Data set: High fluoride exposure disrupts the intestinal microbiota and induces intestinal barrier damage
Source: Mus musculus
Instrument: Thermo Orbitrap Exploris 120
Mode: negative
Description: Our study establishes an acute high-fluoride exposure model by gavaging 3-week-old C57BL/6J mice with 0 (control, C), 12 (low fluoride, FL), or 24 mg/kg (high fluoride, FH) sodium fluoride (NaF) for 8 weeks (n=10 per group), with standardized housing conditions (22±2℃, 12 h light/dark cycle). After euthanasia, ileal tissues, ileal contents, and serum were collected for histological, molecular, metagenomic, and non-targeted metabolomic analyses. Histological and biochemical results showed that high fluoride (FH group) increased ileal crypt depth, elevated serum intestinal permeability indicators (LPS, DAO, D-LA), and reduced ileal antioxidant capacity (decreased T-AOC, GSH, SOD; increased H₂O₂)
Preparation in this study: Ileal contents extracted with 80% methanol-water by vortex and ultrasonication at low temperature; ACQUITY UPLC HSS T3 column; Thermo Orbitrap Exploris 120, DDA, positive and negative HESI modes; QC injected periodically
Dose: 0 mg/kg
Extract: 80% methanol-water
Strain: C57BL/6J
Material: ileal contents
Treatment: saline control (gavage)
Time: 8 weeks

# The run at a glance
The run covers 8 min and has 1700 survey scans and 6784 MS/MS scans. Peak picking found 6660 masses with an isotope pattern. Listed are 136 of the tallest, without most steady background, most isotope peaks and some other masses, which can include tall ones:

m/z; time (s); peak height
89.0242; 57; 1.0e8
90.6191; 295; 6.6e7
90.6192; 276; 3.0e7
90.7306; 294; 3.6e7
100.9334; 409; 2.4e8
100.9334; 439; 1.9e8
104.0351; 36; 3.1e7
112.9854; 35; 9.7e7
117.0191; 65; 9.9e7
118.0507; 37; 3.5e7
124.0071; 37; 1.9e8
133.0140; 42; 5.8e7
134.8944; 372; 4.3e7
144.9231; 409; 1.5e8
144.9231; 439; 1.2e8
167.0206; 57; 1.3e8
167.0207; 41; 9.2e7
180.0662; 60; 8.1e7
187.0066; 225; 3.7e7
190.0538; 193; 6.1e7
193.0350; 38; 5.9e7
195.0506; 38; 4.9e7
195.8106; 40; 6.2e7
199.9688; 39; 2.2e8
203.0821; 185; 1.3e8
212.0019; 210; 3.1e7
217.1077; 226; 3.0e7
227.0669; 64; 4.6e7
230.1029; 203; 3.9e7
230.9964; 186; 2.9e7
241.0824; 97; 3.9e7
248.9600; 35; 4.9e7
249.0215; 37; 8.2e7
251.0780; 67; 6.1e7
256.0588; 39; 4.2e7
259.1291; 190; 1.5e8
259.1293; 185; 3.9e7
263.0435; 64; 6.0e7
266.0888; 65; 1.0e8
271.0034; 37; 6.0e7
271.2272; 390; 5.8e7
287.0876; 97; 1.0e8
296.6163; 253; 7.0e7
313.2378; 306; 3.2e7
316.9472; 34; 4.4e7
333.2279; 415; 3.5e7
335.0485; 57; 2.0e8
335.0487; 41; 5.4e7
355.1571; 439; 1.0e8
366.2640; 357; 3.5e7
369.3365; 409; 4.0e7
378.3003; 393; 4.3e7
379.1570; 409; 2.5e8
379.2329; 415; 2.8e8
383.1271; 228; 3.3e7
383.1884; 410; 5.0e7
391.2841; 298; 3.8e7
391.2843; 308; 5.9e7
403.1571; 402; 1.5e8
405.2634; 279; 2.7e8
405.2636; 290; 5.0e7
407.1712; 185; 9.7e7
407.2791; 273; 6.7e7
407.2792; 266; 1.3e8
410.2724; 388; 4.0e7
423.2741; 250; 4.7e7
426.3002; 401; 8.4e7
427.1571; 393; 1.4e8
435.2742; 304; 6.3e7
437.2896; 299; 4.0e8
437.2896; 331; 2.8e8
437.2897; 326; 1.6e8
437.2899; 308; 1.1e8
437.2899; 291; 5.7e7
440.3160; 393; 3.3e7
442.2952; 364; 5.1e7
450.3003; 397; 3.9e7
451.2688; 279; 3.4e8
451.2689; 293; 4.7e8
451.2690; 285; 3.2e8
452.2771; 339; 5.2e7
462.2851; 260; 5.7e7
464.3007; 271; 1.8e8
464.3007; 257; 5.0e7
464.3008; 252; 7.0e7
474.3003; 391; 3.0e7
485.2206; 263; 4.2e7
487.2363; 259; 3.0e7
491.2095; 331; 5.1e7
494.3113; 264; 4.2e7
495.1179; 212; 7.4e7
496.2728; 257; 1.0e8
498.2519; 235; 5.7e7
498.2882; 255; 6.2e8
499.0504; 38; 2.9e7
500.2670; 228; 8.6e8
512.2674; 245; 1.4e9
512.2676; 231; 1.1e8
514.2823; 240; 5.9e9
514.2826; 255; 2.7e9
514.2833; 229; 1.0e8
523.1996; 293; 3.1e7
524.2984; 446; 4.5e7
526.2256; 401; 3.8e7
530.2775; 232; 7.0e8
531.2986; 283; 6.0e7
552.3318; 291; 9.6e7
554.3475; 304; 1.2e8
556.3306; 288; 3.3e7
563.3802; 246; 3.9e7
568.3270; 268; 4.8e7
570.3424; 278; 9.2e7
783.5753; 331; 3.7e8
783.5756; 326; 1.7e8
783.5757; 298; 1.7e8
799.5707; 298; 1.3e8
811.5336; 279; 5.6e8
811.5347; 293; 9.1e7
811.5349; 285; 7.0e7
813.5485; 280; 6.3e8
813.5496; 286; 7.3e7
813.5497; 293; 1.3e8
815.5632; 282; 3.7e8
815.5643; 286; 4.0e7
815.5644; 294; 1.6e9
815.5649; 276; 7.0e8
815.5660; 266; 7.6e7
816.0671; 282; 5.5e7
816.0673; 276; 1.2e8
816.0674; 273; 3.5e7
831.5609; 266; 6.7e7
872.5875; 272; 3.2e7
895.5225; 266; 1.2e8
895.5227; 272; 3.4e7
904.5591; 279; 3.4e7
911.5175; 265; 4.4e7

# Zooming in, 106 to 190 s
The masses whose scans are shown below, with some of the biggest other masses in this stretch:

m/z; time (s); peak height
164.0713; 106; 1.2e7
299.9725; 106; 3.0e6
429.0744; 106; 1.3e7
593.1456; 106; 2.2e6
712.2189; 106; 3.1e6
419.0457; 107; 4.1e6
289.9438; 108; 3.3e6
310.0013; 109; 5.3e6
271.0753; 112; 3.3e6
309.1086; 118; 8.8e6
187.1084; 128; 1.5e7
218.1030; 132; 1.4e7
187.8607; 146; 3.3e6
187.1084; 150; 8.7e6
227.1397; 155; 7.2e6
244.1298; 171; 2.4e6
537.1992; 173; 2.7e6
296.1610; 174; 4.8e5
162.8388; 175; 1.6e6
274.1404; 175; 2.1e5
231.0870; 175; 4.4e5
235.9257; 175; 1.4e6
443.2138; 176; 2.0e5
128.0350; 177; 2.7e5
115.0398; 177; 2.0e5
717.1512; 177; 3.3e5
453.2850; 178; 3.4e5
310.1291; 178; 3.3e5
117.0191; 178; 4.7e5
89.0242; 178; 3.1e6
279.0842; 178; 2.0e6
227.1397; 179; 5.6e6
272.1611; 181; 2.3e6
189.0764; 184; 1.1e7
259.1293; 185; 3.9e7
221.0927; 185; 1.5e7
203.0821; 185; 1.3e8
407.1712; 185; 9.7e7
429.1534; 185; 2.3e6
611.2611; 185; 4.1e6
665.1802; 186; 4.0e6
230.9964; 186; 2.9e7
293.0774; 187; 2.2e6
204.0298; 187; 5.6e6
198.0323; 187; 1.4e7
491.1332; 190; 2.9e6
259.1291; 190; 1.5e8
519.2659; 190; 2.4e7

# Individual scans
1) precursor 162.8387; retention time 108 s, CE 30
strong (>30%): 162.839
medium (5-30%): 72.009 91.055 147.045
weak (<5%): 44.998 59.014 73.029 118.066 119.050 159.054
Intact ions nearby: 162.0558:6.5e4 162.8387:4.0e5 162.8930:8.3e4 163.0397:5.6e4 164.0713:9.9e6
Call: No confident formula. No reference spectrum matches.

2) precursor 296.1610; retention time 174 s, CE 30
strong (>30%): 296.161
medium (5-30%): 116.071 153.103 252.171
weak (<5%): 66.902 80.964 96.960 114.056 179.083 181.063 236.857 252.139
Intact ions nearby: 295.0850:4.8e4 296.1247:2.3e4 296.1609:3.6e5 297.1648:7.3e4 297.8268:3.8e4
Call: C14H22N3O4-; most likely C14H23N3O4 as [M-H]-. No structure assigned. Class: Carboxylic acids and derivatives.
Peak formulas, by exact mass:
  114.056 C5H8NO2-
  116.071 C5H10NO2-
  153.103 C8H13N2O-
  179.083 C9H11N2O2-
  252.171 C13H22N3O2- (CO2 lost)
  296.161 C14H22N3O4- precursor

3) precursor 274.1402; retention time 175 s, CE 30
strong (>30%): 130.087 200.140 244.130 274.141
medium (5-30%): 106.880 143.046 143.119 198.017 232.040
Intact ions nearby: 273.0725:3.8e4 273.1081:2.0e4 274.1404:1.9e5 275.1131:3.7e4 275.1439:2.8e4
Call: C11H20N3O5-; most likely C11H21N3O5 as [M-H]-. No structure assigned. Class: Carboxylic acids and derivatives.
Ranked candidates for C11H21N3O5 [M-H]-:
  Ser-Gly-Ile, CCC(C)C(NC(=O)CNC(=O)C(N)CO)C(=O)O, p=0.08
  Ser-Gly-Leu, CC(C)CC(NC(=O)CNC(=O)C(N)CO)C(=O)O, p=0.05
  something else, p=0.87
Peak formulas, by exact mass:
  130.087 C6H12NO2-
  143.046 C5H7N2O3-
  143.119 C7H15N2O-
  200.140 C9H18N3O2- (C2H2O3 lost)
  244.130 C10H18N3O4- (CH2O lost)
  274.141 C11H20N3O5- precursor

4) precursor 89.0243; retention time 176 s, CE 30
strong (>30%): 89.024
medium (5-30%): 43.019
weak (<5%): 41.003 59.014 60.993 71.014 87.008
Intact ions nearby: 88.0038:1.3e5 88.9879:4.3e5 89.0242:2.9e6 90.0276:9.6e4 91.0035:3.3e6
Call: The ion is C3H5O3-.
Peak formulas, by exact mass:
  41.003 C2HO- (CH4O2 lost)
  43.019 C2H3O- (CH2O2 lost)
  59.014 C2H3O2- (CH2O lost)
  60.993 CHO3- (C2H4 lost)
  71.014 C3H3O2- (H2O lost)
  89.024 C3H5O3- precursor

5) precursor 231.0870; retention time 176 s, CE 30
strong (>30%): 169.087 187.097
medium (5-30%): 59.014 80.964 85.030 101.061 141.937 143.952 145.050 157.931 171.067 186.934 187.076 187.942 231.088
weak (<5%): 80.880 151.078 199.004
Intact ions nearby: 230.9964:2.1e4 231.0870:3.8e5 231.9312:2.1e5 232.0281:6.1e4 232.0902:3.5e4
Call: C10H15O6-; most likely C10H16O6 as [M-H]-. No structure assigned.
Peak formulas, by exact mass:
  59.014 C2H3O2-
  85.030 C4H5O2-
  101.061 C5H9O2-
  145.050 C6H9O4- (C4H6O2 lost)
  169.087 C9H13O3- (CH2O3 lost)
  171.067 C8H11O4- (C2H4O2 lost)
  187.097 C9H15O4- (CO2 lost)
  231.088 C10H15O6- precursor

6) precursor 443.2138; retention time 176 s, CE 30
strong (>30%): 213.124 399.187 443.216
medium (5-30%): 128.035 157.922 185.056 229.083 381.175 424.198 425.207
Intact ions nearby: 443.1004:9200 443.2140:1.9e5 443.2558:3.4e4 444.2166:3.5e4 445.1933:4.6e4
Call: C19H31N4O8-; most likely C19H32N4O8 as [M-H]-. No structure assigned.
Peak formulas, by exact mass:
  128.035 C5H6NO3-
  185.056 C7H9N2O4-
  213.124 C10H17N2O3-
  229.083 C9H13N2O5-
  399.187 C17H27N4O7- (C2H4O lost)
  443.216 C19H31N4O8- precursor

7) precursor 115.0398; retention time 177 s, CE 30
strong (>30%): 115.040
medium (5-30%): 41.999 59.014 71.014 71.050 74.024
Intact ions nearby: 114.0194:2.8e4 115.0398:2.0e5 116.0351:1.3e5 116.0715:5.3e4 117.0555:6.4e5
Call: C5H7O3-; most likely C5H8O3 as [M-H]-. No structure assigned.
Ranked candidates for C5H8O3 [M-H]-:
  5-oxopentanoate, O=CCCCC(=O)O, p=0.34
  something else, p=0.66
Peak formulas, by exact mass:
  59.014 C2H3O2- (C3H4O lost)
  71.014 C3H3O2- (C2H4O lost)
  71.050 C4H7O- (CO2 lost)
  115.040 C5H7O3- precursor

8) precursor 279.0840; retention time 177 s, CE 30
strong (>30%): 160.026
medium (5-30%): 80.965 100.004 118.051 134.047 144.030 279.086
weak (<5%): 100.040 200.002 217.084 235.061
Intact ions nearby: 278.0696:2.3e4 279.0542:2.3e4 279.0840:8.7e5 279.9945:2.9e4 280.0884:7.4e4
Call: [M-H]- of C10H12N6O4; best candidate, uncertain: 3-hydroxy-2-(7H-purin-6-ylcarbamoylamino)butanoic acid, CC(O)C(NC(=O)Nc1ncnc2nc[nH]c12)C(=O)O. Class: Carboxylic acids and derivatives.
Ranked candidates for C10H12N6O4 [M-H]-:
  3-hydroxy-2-(7H-purin-6-ylcarbamoylamino)butanoic acid, CC(O)C(NC(=O)Nc1ncnc2nc[nH]c12)C(=O)O, p=0.53
  CC(O)C(NC(=O)Nc1ncnc2[nH]ncc12)C(=O)O, p=0.05
  something else, p=0.42
Peak formulas, by exact mass:
  100.004 C3H2NO3-
  118.051 C4H8NO3-
  134.047 C5H4N5-
  144.030 C5H6NO4-
  279.086 C10H11N6O4- precursor

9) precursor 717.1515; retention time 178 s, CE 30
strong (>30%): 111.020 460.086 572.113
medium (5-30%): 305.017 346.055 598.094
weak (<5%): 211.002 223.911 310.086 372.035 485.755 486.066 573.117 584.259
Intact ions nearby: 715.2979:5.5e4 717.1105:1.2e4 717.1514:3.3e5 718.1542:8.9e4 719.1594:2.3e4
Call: Tentatively CC(O)C(NC(=O)Nc1ncnc2c1ncn2C1OC(COP(=O)(O)OCC2OC(n3ccc(=O)[nH]c3=O)C(O)C2O)C(O)C1O)C(=O)O or a related isomer (C24H31N8O16P, [M-H]-).
Ranked candidates for C24H31N8O16P [M-H]-:
  CC(O)C(NC(=O)Nc1ncnc2c1ncn2C1OC(COP(=O)(O)OCC2OC(n3ccc(=O)[nH]c3=O)C(O)C2O)C(O)C1O)C(=O)O, p=0.39
  CC(O)C(NC(=O)Nc1ncnc2c1ncn2C1OC(COP(=O)(O)OC2C(O)C(CO)OC2n2ccc(O)nc2=O)C(O)C1O)C(=O)O (in silico), p=0.07
  something else, p=0.54
Peak formulas, by exact mass:
  111.020 C4H3N2O2-
  305.017 C9H10N2O8P-
  598.094 C20H21N7O13P-

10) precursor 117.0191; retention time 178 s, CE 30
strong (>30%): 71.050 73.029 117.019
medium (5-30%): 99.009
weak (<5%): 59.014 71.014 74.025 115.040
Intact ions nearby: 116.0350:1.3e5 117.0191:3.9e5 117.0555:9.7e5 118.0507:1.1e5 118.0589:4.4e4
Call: The ion is C4H5O4-. The spectrum may be mixed.

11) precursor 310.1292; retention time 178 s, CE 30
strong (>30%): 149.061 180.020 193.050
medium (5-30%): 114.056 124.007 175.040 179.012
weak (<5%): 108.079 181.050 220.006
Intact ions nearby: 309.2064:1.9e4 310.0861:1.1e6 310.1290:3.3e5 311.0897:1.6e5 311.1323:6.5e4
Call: C15H20NO6-; most likely C15H21NO6 as [M-H]-. No structure assigned. The spectrum may be mixed.
Peak formulas, by exact mass:
  114.056 C5H8NO2-
  149.061 C9H9O2-
  175.040 C10H7O3-
  193.050 C10H9O4-

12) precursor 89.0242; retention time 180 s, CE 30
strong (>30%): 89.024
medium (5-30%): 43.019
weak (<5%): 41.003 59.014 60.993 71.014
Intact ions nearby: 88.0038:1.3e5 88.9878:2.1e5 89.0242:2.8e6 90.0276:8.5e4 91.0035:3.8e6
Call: The ion is C3H5O3-.
Peak formulas, by exact mass:
  41.003 C2HO- (CH4O2 lost)
  43.019 C2H3O- (CH2O2 lost)
  59.014 C2H3O2- (CH2O lost)
  60.993 CHO3- (C2H4 lost)
  71.014 C3H3O2- (H2O lost)
  89.024 C3H5O3- precursor

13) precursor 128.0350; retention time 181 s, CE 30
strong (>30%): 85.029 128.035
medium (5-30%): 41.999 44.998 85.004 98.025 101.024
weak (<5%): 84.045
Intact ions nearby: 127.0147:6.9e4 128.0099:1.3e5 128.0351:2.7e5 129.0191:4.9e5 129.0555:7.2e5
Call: The ion is C5H6NO3-. Possibly formed in the source.
Peak formulas, by exact mass:
  41.999 CNO- (C4H6O2 lost)
  44.998 CHO2- (C4H5NO lost)
  84.045 C4H6NO- (CO2 lost)
  85.029 C4H5O2- (HNCO lost)
  98.025 C4H4NO2- (CH2O lost)
  101.024 C4H5O3- (HCN lost)
  128.035 C5H6NO3- precursor

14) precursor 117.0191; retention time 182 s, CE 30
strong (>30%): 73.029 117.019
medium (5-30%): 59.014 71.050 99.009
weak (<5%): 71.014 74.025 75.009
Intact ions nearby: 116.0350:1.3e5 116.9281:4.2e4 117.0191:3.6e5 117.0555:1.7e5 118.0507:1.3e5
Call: The ion is C4H5O4-.
Peak formulas, by exact mass:
  59.014 C2H3O2- (C2H2O2 lost)
  73.029 C3H5O2- (CO2 lost)
  99.009 C4H3O3- (H2O lost)
  117.019 C4H5O4- precursor

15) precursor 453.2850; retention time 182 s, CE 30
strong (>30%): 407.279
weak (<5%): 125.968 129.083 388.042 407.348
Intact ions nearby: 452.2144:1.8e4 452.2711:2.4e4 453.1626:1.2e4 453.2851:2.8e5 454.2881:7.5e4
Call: The ion is C25H41O7-.
Peak formulas, by exact mass:
  407.279 C24H39O5- (CH2O2 lost)

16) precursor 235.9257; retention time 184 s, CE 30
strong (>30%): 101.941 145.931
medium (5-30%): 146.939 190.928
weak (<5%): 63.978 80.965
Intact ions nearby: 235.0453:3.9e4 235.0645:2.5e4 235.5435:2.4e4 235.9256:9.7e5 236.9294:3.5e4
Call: Reads as inorganic or metal-containing ion.

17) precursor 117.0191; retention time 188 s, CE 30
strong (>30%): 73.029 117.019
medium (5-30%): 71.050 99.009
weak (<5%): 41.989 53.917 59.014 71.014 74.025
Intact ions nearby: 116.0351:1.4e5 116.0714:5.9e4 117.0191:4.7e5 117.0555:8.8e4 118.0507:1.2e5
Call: [M-H]- of C4H6O4; best candidate, uncertain: Succinic acid, O=C(O)CCC(=O)O.
Ranked candidates for C4H6O4 [M-H]-:
  Succinic acid, O=C(O)CCC(=O)O, p=0.63
  something else, p=0.37
Peak formulas, by exact mass:
  59.014 C2H3O2- (C2H2O2 lost)
  73.029 C3H5O2- (CO2 lost)
  99.009 C4H3O3- (H2O lost)
  117.019 C4H5O4- precursor

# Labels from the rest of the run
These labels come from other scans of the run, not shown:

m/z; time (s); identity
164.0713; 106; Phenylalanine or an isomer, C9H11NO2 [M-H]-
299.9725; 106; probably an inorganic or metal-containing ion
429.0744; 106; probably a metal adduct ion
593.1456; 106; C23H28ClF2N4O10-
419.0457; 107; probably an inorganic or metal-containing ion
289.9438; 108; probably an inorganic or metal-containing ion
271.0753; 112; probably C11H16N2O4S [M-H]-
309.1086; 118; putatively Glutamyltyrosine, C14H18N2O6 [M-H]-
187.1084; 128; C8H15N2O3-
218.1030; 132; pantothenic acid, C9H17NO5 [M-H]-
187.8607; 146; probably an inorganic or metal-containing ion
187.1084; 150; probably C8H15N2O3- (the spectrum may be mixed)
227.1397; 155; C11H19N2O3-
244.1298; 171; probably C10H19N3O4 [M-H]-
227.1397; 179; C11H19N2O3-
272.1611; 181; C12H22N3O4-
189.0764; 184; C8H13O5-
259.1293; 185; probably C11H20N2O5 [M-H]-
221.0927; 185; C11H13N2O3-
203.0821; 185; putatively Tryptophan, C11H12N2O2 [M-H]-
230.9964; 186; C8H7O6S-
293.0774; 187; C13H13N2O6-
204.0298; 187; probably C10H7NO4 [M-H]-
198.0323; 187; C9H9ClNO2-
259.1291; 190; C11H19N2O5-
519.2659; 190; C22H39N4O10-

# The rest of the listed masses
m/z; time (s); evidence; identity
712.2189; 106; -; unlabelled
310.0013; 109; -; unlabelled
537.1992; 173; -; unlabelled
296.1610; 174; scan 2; probably C14H23N3O4 [M-H]-
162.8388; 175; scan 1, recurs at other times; unlabelled (perhaps background, or a peak's tail)
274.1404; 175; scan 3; probably C11H21N3O5 [M-H]-
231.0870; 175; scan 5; probably C10H16O6 [M-H]-
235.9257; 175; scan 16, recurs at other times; probably an inorganic or metal-containing ion (perhaps background, or a peak's tail)
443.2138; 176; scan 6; probably C19H32N4O8 [M-H]-
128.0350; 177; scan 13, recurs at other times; C5H6NO3- (perhaps background, or a peak's tail)
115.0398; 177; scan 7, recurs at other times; probably C5H8O3 [M-H]- (perhaps background, or a peak's tail)
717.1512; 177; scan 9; tentatively CC(O)C(NC(=O)Nc1ncnc2c1ncn2C1OC(COP(=O)(O)OCC2OC(n3ccc(=O)[nH]c3=O)C(O)C2O)C(O)C1O)C(=O)O or an isomer, C24H31N8O16P [M-H]-
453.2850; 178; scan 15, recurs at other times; C25H41O7- (perhaps background, or a peak's tail)
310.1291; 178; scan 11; probably C15H21NO6 [M-H]- (the spectrum may be mixed)
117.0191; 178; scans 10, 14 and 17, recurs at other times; tentatively Succinic acid, C4H6O4 [M-H]- (perhaps background, or a peak's tail)
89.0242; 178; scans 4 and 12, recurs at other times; C3H5O3- (perhaps background, or a peak's tail)
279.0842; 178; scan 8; tentatively 3-hydroxy-2-(7H-purin-6-ylcarbamoylamino)butanoic acid, C10H12N6O4 [M-H]-
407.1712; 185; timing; probably [2M-H]- of the molecule that gives 203.0821 (putatively Tryptophan)
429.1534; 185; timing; probably [2M+Na-2H]- of the molecule that gives 203.0821 (putatively Tryptophan)
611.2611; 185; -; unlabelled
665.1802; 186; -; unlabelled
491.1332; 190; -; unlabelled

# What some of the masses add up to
- At 185 s, 3 masses probably come from one molecule, putatively Tryptophan (C11H12N2O2): 203.0821 [M-H]-, 407.1712 [2M-H]- and 429.1534 [2M+Na-2H]-.